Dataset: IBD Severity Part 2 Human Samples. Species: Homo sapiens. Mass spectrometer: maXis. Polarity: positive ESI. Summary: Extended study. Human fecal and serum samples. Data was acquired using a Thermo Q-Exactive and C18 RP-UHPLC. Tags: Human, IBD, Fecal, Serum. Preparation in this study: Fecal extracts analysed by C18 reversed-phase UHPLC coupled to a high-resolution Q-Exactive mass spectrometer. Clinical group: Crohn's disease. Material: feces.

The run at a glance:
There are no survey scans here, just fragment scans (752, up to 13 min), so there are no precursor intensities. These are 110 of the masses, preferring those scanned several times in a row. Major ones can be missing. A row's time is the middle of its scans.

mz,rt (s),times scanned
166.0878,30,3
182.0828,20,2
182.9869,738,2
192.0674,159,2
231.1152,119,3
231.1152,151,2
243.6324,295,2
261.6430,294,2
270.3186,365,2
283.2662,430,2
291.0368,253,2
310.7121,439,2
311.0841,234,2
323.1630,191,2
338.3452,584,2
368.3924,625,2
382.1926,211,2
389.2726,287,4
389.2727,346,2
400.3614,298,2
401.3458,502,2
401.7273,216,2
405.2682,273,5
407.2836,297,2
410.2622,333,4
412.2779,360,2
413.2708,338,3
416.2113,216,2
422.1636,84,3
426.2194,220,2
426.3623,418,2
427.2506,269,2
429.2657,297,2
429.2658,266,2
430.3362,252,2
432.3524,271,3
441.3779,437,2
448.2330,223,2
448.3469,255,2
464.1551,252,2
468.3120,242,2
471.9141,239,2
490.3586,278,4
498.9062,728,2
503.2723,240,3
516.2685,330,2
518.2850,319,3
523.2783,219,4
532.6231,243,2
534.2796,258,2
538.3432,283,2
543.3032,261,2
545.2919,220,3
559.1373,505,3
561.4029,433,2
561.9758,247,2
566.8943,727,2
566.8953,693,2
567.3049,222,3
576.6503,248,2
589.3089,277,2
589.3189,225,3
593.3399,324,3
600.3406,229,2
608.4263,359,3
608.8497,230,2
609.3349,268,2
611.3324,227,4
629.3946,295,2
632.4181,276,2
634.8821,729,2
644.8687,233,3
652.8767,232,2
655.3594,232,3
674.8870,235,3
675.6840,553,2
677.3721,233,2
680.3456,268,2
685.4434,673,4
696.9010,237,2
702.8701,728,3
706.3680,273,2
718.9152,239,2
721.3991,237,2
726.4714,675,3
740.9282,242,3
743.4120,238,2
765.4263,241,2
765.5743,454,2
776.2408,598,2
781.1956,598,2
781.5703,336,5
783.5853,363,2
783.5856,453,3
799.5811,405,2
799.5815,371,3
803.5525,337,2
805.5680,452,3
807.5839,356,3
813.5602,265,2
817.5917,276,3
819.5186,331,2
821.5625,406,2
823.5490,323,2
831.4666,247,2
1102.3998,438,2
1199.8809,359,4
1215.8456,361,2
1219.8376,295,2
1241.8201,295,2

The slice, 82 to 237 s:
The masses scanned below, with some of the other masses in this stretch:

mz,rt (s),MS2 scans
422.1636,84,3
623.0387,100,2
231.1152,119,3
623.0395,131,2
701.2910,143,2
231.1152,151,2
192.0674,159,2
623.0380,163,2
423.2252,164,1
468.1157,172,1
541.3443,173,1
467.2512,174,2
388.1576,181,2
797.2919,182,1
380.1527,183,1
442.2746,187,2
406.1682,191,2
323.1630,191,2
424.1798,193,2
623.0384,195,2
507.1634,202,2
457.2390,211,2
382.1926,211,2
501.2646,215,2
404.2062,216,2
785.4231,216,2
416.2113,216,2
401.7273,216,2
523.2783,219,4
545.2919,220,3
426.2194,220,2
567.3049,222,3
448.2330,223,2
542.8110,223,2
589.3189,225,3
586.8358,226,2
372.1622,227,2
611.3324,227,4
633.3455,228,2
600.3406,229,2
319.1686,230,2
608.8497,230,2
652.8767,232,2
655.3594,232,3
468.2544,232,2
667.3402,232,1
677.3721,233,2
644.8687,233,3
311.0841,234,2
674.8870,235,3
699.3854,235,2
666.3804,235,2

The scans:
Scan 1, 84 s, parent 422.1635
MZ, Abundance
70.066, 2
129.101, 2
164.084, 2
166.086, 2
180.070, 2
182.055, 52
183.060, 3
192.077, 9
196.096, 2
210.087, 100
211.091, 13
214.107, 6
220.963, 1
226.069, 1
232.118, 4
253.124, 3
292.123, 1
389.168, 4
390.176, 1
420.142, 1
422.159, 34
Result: Likely formula C19H24ClN5O4 ([M+H]+, ion C19H25ClN5O4+). Likely class: Diazinanes.
Chance of each structure for C19H24ClN5O4 [M+H]+: O=c1n(CCCN2CCN(c3ccc(O)c(Cl)c3)CC2)nc2n1C=CC(O)C2O 50%; none of these 50%

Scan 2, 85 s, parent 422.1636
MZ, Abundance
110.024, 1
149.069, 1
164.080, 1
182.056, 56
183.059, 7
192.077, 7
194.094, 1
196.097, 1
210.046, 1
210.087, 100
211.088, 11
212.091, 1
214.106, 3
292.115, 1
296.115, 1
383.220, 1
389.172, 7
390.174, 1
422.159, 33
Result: Likely formula C19H24ClN5O4 ([M+H]+, ion C19H25ClN5O4+).
Chance of each structure for C19H24ClN5O4 [M+H]+: O=c1n(CCCN2CCN(c3ccc(O)c(Cl)c3)CC2)nc2n1C=CC(O)C2O 50%; none of these 50%

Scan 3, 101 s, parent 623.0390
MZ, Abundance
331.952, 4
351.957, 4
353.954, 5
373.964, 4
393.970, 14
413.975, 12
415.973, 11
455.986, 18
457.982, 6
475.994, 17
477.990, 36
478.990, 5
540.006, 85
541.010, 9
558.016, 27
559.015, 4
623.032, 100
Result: Reads as inorganic or metal-containing ion. This scan alone may not settle the call.

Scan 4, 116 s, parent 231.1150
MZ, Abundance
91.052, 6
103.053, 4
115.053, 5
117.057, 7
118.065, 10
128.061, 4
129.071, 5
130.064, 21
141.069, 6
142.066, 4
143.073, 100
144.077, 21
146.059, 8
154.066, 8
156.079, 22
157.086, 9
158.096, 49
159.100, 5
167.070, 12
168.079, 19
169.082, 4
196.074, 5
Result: Likely Tetrahydroharman-3-carboxylic acid, CC1NC(C(=O)O)Cc2c1[nH]c1ccccc21 (C13H14N2O2, [M+H]+).
Chance of each structure for C13H14N2O2 [M+H]+: Tetrahydroharman-3-carboxylic acid, CC1NC(C(=O)O)Cc2c1[nH]c1ccccc21 84%; none of these 16%
Peaks: 91.052 = C7H7+; 115.053 = C9H7+; 118.065 = C8H8N+; 130.064 = C9H8N+ indolylmethyl (quinolinium); 141.069 = C11H9+ (loss of C2H6N2O2); 146.059 = C9H8NO+ (loss of C4H7NO); 154.066 = C11H8N+ (loss of C2H7NO2); 156.079 = C11H10N+ (loss of C2H5NO2); 158.096 = C11H12N+ (loss of C2H3NO2); 168.079 = C12H10N+ (loss of CH5NO2); 196.074 = C13H10NO+ (loss of H2O + NH3)

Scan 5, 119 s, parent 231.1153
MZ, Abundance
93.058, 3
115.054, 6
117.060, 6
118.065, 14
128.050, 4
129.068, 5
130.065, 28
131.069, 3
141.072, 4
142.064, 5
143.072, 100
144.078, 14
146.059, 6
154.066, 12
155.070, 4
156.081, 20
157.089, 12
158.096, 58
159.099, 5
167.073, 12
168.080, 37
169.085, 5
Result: [M+H]+ of C13H14N2O2; a weak lead is Tetrahydroharman-3-carboxylic acid, CC1NC(C(=O)O)Cc2c1[nH]c1ccccc21 or something close to it. This scan alone may not settle the call.
Chance of each structure for C13H14N2O2 [M+H]+: Tetrahydroharman-3-carboxylic acid, CC1NC(C(=O)O)Cc2c1[nH]c1ccccc21 46%; none of these 54%
Peaks: 115.054 = C9H7+; 118.065 = C8H8N+; 129.068 = C10H9+; 130.065 = C9H8N+; 142.064 = C10H8N+ (loss of C3H7NO2); 146.059 = C9H8NO+ (loss of C4H7NO); 154.066 = C11H8N+ (loss of C2H7NO2); 156.081 = C11H10N+ (loss of C2H5NO2); 158.096 = C11H12N+ (loss of C2H3NO2); 168.080 = C12H10N+ (loss of CH5NO2)

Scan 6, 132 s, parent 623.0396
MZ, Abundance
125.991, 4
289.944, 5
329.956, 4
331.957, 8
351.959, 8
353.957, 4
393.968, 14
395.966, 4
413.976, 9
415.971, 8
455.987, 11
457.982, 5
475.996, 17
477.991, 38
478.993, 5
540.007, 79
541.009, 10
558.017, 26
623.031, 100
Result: Reads as inorganic or metal-containing ion. This scan alone may not settle the call.

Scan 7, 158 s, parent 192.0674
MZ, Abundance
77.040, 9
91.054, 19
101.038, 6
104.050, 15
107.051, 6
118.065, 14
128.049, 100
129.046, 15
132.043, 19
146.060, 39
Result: Likely calcium adduct ion: CaC7H12N4+.

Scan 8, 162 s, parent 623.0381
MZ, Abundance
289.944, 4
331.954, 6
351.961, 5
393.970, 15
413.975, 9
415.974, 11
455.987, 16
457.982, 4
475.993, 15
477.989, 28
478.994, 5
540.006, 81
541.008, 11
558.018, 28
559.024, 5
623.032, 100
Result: Reads as inorganic or metal-containing ion. This scan alone may not settle the call.

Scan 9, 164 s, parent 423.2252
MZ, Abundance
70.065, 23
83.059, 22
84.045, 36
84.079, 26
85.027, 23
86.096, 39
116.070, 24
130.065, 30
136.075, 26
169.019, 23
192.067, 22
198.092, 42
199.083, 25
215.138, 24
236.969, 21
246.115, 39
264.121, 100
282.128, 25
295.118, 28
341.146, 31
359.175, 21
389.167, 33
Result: Best ion formula, uncertain: C20H31N4O6+. The call may need more than this one scan.
Chance of each structure for C20H30N4O6 [M+H]+: Lys-Phe-Glu, NCCCCC(N)C(=O)NC(Cc1ccccc1)C(=O)NC(CCC(=O)O)C(=O)O 42%; none of these 58%
Peaks: 70.065 = C4H8N+; 83.059 = C4H7N2+; 84.045 = C4H6NO+; 84.079 = C5H10N+; 85.027 = C4H5O2+; 86.096 = C5H12N+; 116.070 = C5H10NO2+; 130.065 = C9H8N+; 136.075 = C8H10NO+; 198.092 = C13H12NO+; 215.138 = C10H19N2O3+; 264.121 = C14H18NO4+; 295.118 = C15H19O6+

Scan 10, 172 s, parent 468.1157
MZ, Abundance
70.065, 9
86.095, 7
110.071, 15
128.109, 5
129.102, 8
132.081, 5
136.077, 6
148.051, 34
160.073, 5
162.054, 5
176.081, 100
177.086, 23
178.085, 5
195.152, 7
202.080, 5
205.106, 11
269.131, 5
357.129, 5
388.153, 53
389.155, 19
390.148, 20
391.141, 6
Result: Likely formula C19H22ClN5O5S ([M+H]+, ion C19H23ClN5O5S+). Likely class: Diazinanes. This scan alone may not settle the call.
Chance of each structure for C19H22ClN5O5S [M+H]+: O=c1n(CCCN2CCN(c3ccc(OS(=O)(=O)O)c(Cl)c3)CC2)nc2ccccn12 (in silico) 12%; O=c1n(CCCN2CCN(c3ccc(Cl)c(OS(=O)(=O)O)c3)CC2)nc2ccccn12 (in silico) 6%; none of these 82%
Peaks: 70.065 = C4H8N+; 86.095 = C5H12N+; 110.071 = C5H8N3+; 129.102 = C6H13N2O+; 132.081 = C9H10N+; 136.077 = C5H14NOS+; 202.080 = C7H12N3O4+; 388.153 = C19H23ClN5O2+ (loss of SO3); 391.141 = C18H23N4O4S+ (loss of CClNO)

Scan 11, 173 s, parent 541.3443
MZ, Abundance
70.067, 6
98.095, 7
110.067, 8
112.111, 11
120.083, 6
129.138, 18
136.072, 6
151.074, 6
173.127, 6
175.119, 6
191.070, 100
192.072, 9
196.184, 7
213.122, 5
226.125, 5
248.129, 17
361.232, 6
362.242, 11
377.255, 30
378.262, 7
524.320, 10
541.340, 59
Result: Likely formula C30H44N4O5 ([M+H]+, ion C30H45N4O5+).
Peaks: 98.095 = C6H12N+; 112.111 = C7H14N+; 129.138 = C7H17N2+; 151.074 = C9H11O2+; 173.127 = C8H17N2O2+; 175.119 = C6H15N4O2+; 191.070 = C11H11O3+; 213.122 = C10H17N2O3+; 248.129 = C14H18NO3+; 361.232 = C22H33O4+; 378.262 = C22H36NO4+; 541.340 = C30H45N4O5+ (precursor)

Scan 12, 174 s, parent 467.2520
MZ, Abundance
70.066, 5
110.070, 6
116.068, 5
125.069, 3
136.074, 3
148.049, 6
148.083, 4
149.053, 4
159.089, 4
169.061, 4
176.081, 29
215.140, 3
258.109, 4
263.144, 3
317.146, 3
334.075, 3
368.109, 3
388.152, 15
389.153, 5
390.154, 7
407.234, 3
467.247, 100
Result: Likely formula C22H34N4O7 ([M+H]+, ion C22H35N4O7+). This scan alone may not settle the call.
Chance of each structure for C22H34N4O7 [M+H]+: CC(C)CC(NC(=O)C(NC(=O)C(N)Cc1ccccc1)C(C)O)C(=O)NC(CO)C(=O)O (in silico) 13%; CCC(C)C(NC(=O)C(NC(=O)C(N)Cc1ccccc1)C(C)O)C(=O)NC(CO)C(=O)O (in silico) 5%; none of these 82%
Peaks: 70.066 = C4H8N+; 110.070 = C5H8N3+; 125.069 = C6H9N2O+; 136.074 = C8H10NO+; 148.049 = C7H6N3O+; 149.053 = C4H9N2O4+; 169.061 = C7H9N2O3+; 176.081 = C9H10N3O+; 263.144 = C19H19O+; 467.247 = C22H35N4O7+ (precursor)

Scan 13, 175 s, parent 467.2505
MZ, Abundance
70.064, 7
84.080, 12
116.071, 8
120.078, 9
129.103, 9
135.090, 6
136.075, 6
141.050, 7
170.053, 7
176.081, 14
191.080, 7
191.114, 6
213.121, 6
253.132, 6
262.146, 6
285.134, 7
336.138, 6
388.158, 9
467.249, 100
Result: Likely formula C22H34N4O7 ([M+H]+, ion C22H35N4O7+). This scan alone may not settle the call.
Chance of each structure for C22H34N4O7 [M+H]+: CC(C)CC(NC(=O)C(NC(=O)C(N)Cc1ccccc1)C(C)O)C(=O)NC(CO)C(=O)O (in silico) 13%; CCC(C)C(NC(=O)C(NC(=O)C(N)Cc1ccccc1)C(C)O)C(=O)NC(CO)C(=O)O (in silico) 5%; none of these 82%
Peaks: 70.064 = C4H8N+; 84.080 = C5H10N+; 116.071 = C5H10NO2+; 120.078 = C8H10N+; 129.103 = C6H13N2O+; 135.090 = C8H11N2+; 136.075 = C8H10NO+; 141.050 = C2H9N2O5+; 176.081 = C9H10N3O+; 191.080 = C10H11N2O2+; 213.121 = C10H17N2O3+; 253.132 = C16H17N2O+; 285.134 = C14H21O6+; 467.249 = C22H35N4O7+ (precursor)

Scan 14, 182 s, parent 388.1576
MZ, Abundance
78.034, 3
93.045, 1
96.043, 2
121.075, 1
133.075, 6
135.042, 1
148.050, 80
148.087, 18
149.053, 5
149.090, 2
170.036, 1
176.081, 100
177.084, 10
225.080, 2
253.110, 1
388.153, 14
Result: [M+H]+ of C19H22ClN5O2; best candidate, uncertain: 4'-hydroxytrazodone, O=c1n(CCCN2CCN(c3ccc(O)c(Cl)c3)CC2)nc2ccccn12.
Chance of each structure for C19H22ClN5O2 [M+H]+: 4'-hydroxytrazodone, O=c1n(CCCN2CCN(c3ccc(O)c(Cl)c3)CC2)nc2ccccn12 63%; O=c1n(CCC[N+]2([O-])CCN(c3cccc(Cl)c3)CC2)nc2ccccn12 4%; none of these 33%

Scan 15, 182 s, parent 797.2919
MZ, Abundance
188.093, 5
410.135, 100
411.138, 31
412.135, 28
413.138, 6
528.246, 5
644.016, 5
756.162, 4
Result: Appears at about the same time as scan 14, and together they fit one molecule, C19H22ClN5O2, as [M+H]+ there and [2M+Na]+ here. That would make the ion C38H44Cl2N10NaO4+.

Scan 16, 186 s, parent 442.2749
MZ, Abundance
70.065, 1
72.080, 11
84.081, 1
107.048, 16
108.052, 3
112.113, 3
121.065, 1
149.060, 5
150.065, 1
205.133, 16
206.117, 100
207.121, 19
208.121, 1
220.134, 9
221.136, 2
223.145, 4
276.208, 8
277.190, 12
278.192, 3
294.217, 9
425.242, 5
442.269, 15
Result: Likely formula C25H35N3O4 ([M+H]+, ion C25H36N3O4+).
Chance of each structure for C25H35N3O4 [M+H]+: NCCCCN(CCCNC(=O)CCc1ccc(O)cc1)C(=O)CCc1ccc(O)cc1 (in silico) 11%; O=C(CCc1ccc(O)cc1)NCCCCNCCCNC(=O)CCc1ccc(O)cc1 (in silico) 5%; none of these 84%
Peaks: 72.080 = C4H10N+; 107.048 = C7H7O+; 149.060 = C9H9O2+; 205.133 = C12H17N2O+; 206.117 = C12H16NO2+; 220.134 = C13H18NO2+; 276.208 = C16H26N3O+; 277.190 = C16H25N2O2+; 425.242 = C25H33N2O4+ (loss of NH3)

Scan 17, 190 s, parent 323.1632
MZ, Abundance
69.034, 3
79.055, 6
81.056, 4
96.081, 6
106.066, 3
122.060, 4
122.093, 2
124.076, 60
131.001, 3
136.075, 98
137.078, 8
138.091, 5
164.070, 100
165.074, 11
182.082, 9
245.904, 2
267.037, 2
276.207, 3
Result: Best ion formula, uncertain: C16H23N2O5+. This scan alone may not settle the call.
Peaks: 79.055 = C6H7+; 96.081 = C6H10N+; 124.076 = C7H10NO+; 136.075 = C8H10NO+; 138.091 = C8H12NO+; 164.070 = C9H10NO2+; 182.082 = C9H12NO3+

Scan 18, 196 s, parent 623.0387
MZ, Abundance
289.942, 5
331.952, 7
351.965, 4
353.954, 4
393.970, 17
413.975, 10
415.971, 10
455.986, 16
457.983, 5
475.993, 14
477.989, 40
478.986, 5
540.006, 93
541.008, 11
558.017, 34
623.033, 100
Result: Reads as inorganic or metal-containing ion. This scan alone may not settle the call.

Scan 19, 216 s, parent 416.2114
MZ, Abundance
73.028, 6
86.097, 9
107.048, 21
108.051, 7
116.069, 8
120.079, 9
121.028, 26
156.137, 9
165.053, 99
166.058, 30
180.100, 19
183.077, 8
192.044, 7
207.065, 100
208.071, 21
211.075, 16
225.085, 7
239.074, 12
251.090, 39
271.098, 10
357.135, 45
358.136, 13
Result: Best ion formula, uncertain: C23H30NO6+.
Peaks: 73.028 = C3H5O2+; 86.097 = C5H12N+; 107.048 = C7H7O+; 116.069 = C5H10NO2+; 120.079 = C8H10N+; 121.028 = C7H5O2+; 156.137 = C9H18NO+; 165.053 = C9H9O3+; 180.100 = C10H14NO2+; 207.065 = C11H11O4+; 211.075 = C14H11O2+; 251.090 = C13H15O5+; 271.098 = C16H15O4+; 357.135 = C20H21O6+ (loss of C3H9N)

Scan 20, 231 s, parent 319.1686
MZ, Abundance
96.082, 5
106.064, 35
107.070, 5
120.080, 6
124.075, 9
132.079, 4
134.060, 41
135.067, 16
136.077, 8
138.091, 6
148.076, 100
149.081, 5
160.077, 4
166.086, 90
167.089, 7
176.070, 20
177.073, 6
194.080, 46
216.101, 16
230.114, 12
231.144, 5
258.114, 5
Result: Likely formula C17H22N2O4 ([M+H]+, ion C17H23N2O4+).
Peaks: 96.082 = C6H10N+; 106.064 = C7H8N+; 120.080 = C8H10N+; 124.075 = C7H10NO+; 132.079 = C9H10N+; 134.060 = C8H8NO+; 136.077 = C8H10NO+; 138.091 = C8H12NO+; 148.076 = C9H10NO+; 166.086 = C9H12NO2+; 176.070 = C10H10NO2+; 194.080 = C10H12NO3+; 216.101 = C13H14NO2+; 230.114 = C14H16NO2+ (loss of C3H7NO2); 258.114 = C15H16NO3+ (loss of C2H7NO)

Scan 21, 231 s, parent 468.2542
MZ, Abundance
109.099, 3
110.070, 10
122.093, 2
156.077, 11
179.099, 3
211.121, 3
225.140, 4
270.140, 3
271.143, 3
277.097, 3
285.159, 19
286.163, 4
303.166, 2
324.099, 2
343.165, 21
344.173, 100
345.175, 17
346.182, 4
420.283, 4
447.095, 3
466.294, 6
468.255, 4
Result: Best ion formula, uncertain: C26H34N3O5+. This scan alone may not settle the call.
Peaks: 110.070 = C5H8N3+; 156.077 = C6H10N3O2+; 225.140 = C15H17N2+; 285.159 = C17H21N2O2+

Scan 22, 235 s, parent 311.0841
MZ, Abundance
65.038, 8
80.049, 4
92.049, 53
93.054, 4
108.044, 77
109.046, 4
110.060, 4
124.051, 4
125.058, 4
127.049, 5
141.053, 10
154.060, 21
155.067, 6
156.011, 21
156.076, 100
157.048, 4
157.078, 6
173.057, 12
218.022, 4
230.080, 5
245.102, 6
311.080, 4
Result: [M+H]+ of C12H14N4O4S; best candidate, uncertain: Sulfadimethoxine, COc1cc(NS(=O)(=O)c2ccc(N)cc2)nc(OC)n1. Likely class: Benzene and substituted derivatives. This scan alone may not settle the call.
Chance of each structure for C12H14N4O4S [M+H]+: Sulfadimethoxine, COc1cc(NS(=O)(=O)c2ccc(N)cc2)nc(OC)n1 67%; Sulfadoxine, COc1ncnc(NS(=O)(=O)c2ccc(N)cc2)c1OC 7%; sulphamoprine, COc1cc(OC)nc(NS(=O)(=O)c2ccc(N)cc2)n1 5%; none of these 21%
Peaks: 65.038 = C5H5+; 80.049 = C5H6N+; 92.049 = C6H6N+; 108.044 = C6H6NO+; 110.060 = C6H8NO+; 124.051 = C5H6N3O+; 127.049 = C5H7N2O2+; 154.060 = C6H8N3O2+; 156.011 = C6H6NO2S+; 156.076 = C6H10N3O2+; 157.048 = C7H9O4+; 218.022 = C6H8N3O4S+ (loss of C6H7N); 245.102 = C12H13N4O2+ (loss of H2O2S); 311.080 = C12H15N4O4S+ (precursor)

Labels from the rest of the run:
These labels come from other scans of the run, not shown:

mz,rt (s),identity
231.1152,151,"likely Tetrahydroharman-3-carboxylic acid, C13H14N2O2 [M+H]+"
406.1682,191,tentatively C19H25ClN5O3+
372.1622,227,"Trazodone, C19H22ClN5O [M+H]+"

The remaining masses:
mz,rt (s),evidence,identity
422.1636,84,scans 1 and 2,probably C19H24ClN5O4 [M+H]+
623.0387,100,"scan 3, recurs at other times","probably an inorganic or metal-containing ion (perhaps background, or a peak's tail)"
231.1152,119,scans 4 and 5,"likely Tetrahydroharman-3-carboxylic acid, C13H14N2O2 [M+H]+"
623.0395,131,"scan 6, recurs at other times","probably an inorganic or metal-containing ion (perhaps background, or a peak's tail)"
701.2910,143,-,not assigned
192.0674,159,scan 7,probably a calcium adduct ion
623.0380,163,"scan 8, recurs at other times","probably an inorganic or metal-containing ion (perhaps background, or a peak's tail)"
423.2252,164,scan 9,tentatively C20H31N4O6+
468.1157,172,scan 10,probably C19H22ClN5O5S [M+H]+
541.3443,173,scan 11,probably C30H44N4O5 [M+H]+
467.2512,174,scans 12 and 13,probably C22H34N4O7 [M+H]+
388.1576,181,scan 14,"tentatively 4'-hydroxytrazodone, C19H22ClN5O2 [M+H]+"
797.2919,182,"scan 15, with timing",probably [2M+Na]+ of the molecule that gives 388.1576 (tentatively 4'-hydroxytrazodone)
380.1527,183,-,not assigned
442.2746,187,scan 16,probably C25H35N3O4 [M+H]+
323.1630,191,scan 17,tentatively C16H23N2O5+
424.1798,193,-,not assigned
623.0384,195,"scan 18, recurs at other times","probably an inorganic or metal-containing ion (perhaps background, or a peak's tail)"
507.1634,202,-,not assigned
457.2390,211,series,"probably a PEG-type polymer or detergent, one of a series 44.026 Da apart in neutral mass"
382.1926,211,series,"probably a PEG-type polymer or detergent, one of a series 44.026 Da apart in neutral mass"
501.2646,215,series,"probably a PEG-type polymer or detergent, one of a series 44.026 Da apart in neutral mass"
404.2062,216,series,"probably a PEG-type polymer or detergent, one of a series 44.026 Da apart in neutral mass"
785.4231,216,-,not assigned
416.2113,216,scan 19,tentatively C23H30NO6+
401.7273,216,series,"probably a PEG-type polymer or detergent, one of a series 44.026 Da apart in neutral mass"
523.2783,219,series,"probably a PEG-type polymer or detergent, one of a series 44.026 Da apart in neutral mass"
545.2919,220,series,"probably a PEG-type polymer or detergent, one of a series 44.026 Da apart in neutral mass"
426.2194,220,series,"probably a PEG-type polymer or detergent, one of a series 44.026 Da apart in neutral mass"
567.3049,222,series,"probably a PEG-type polymer or detergent, one of a series 44.026 Da apart in neutral mass"
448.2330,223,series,"probably a PEG-type polymer or detergent, one of a series 44.026 Da apart in neutral mass"
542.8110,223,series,"probably a PEG-type polymer or detergent, one of a series 44.026 Da apart in neutral mass"
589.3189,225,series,"probably a PEG-type polymer or detergent, one of a series 44.026 Da apart in neutral mass"
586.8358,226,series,"probably a PEG-type polymer or detergent, one of a series 44.026 Da apart in neutral mass"
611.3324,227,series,"probably a PEG-type polymer or detergent, one of a series 44.026 Da apart in neutral mass"
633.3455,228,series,"probably a PEG-type polymer or detergent, one of a series 44.026 Da apart in neutral mass"
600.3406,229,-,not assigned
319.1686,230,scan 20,probably C17H22N2O4 [M+H]+
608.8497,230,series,"probably a PEG-type polymer or detergent, one of a series 44.026 Da apart in neutral mass"
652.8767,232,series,"probably a PEG-type polymer or detergent, one of a series 44.026 Da apart in neutral mass"
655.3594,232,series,"probably a PEG-type polymer or detergent, one of a series 44.026 Da apart in neutral mass"
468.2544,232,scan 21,tentatively C26H34N3O5+
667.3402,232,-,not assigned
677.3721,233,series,"probably a PEG-type polymer or detergent, one of a series 44.026 Da apart in neutral mass"
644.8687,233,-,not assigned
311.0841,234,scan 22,"tentatively Sulfadimethoxine, C12H14N4O4S [M+H]+, often an added standard"
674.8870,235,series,"probably a PEG-type polymer or detergent, one of a series 44.026 Da apart in neutral mass"
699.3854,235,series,"probably a PEG-type polymer or detergent, one of a series 44.026 Da apart in neutral mass"
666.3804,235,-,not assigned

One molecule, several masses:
- At 181 s, 2 masses probably come from one molecule, tentatively 4'-hydroxytrazodone (C19H22ClN5O2): 388.1576 [M+H]+ and 797.2919 [2M+Na]+.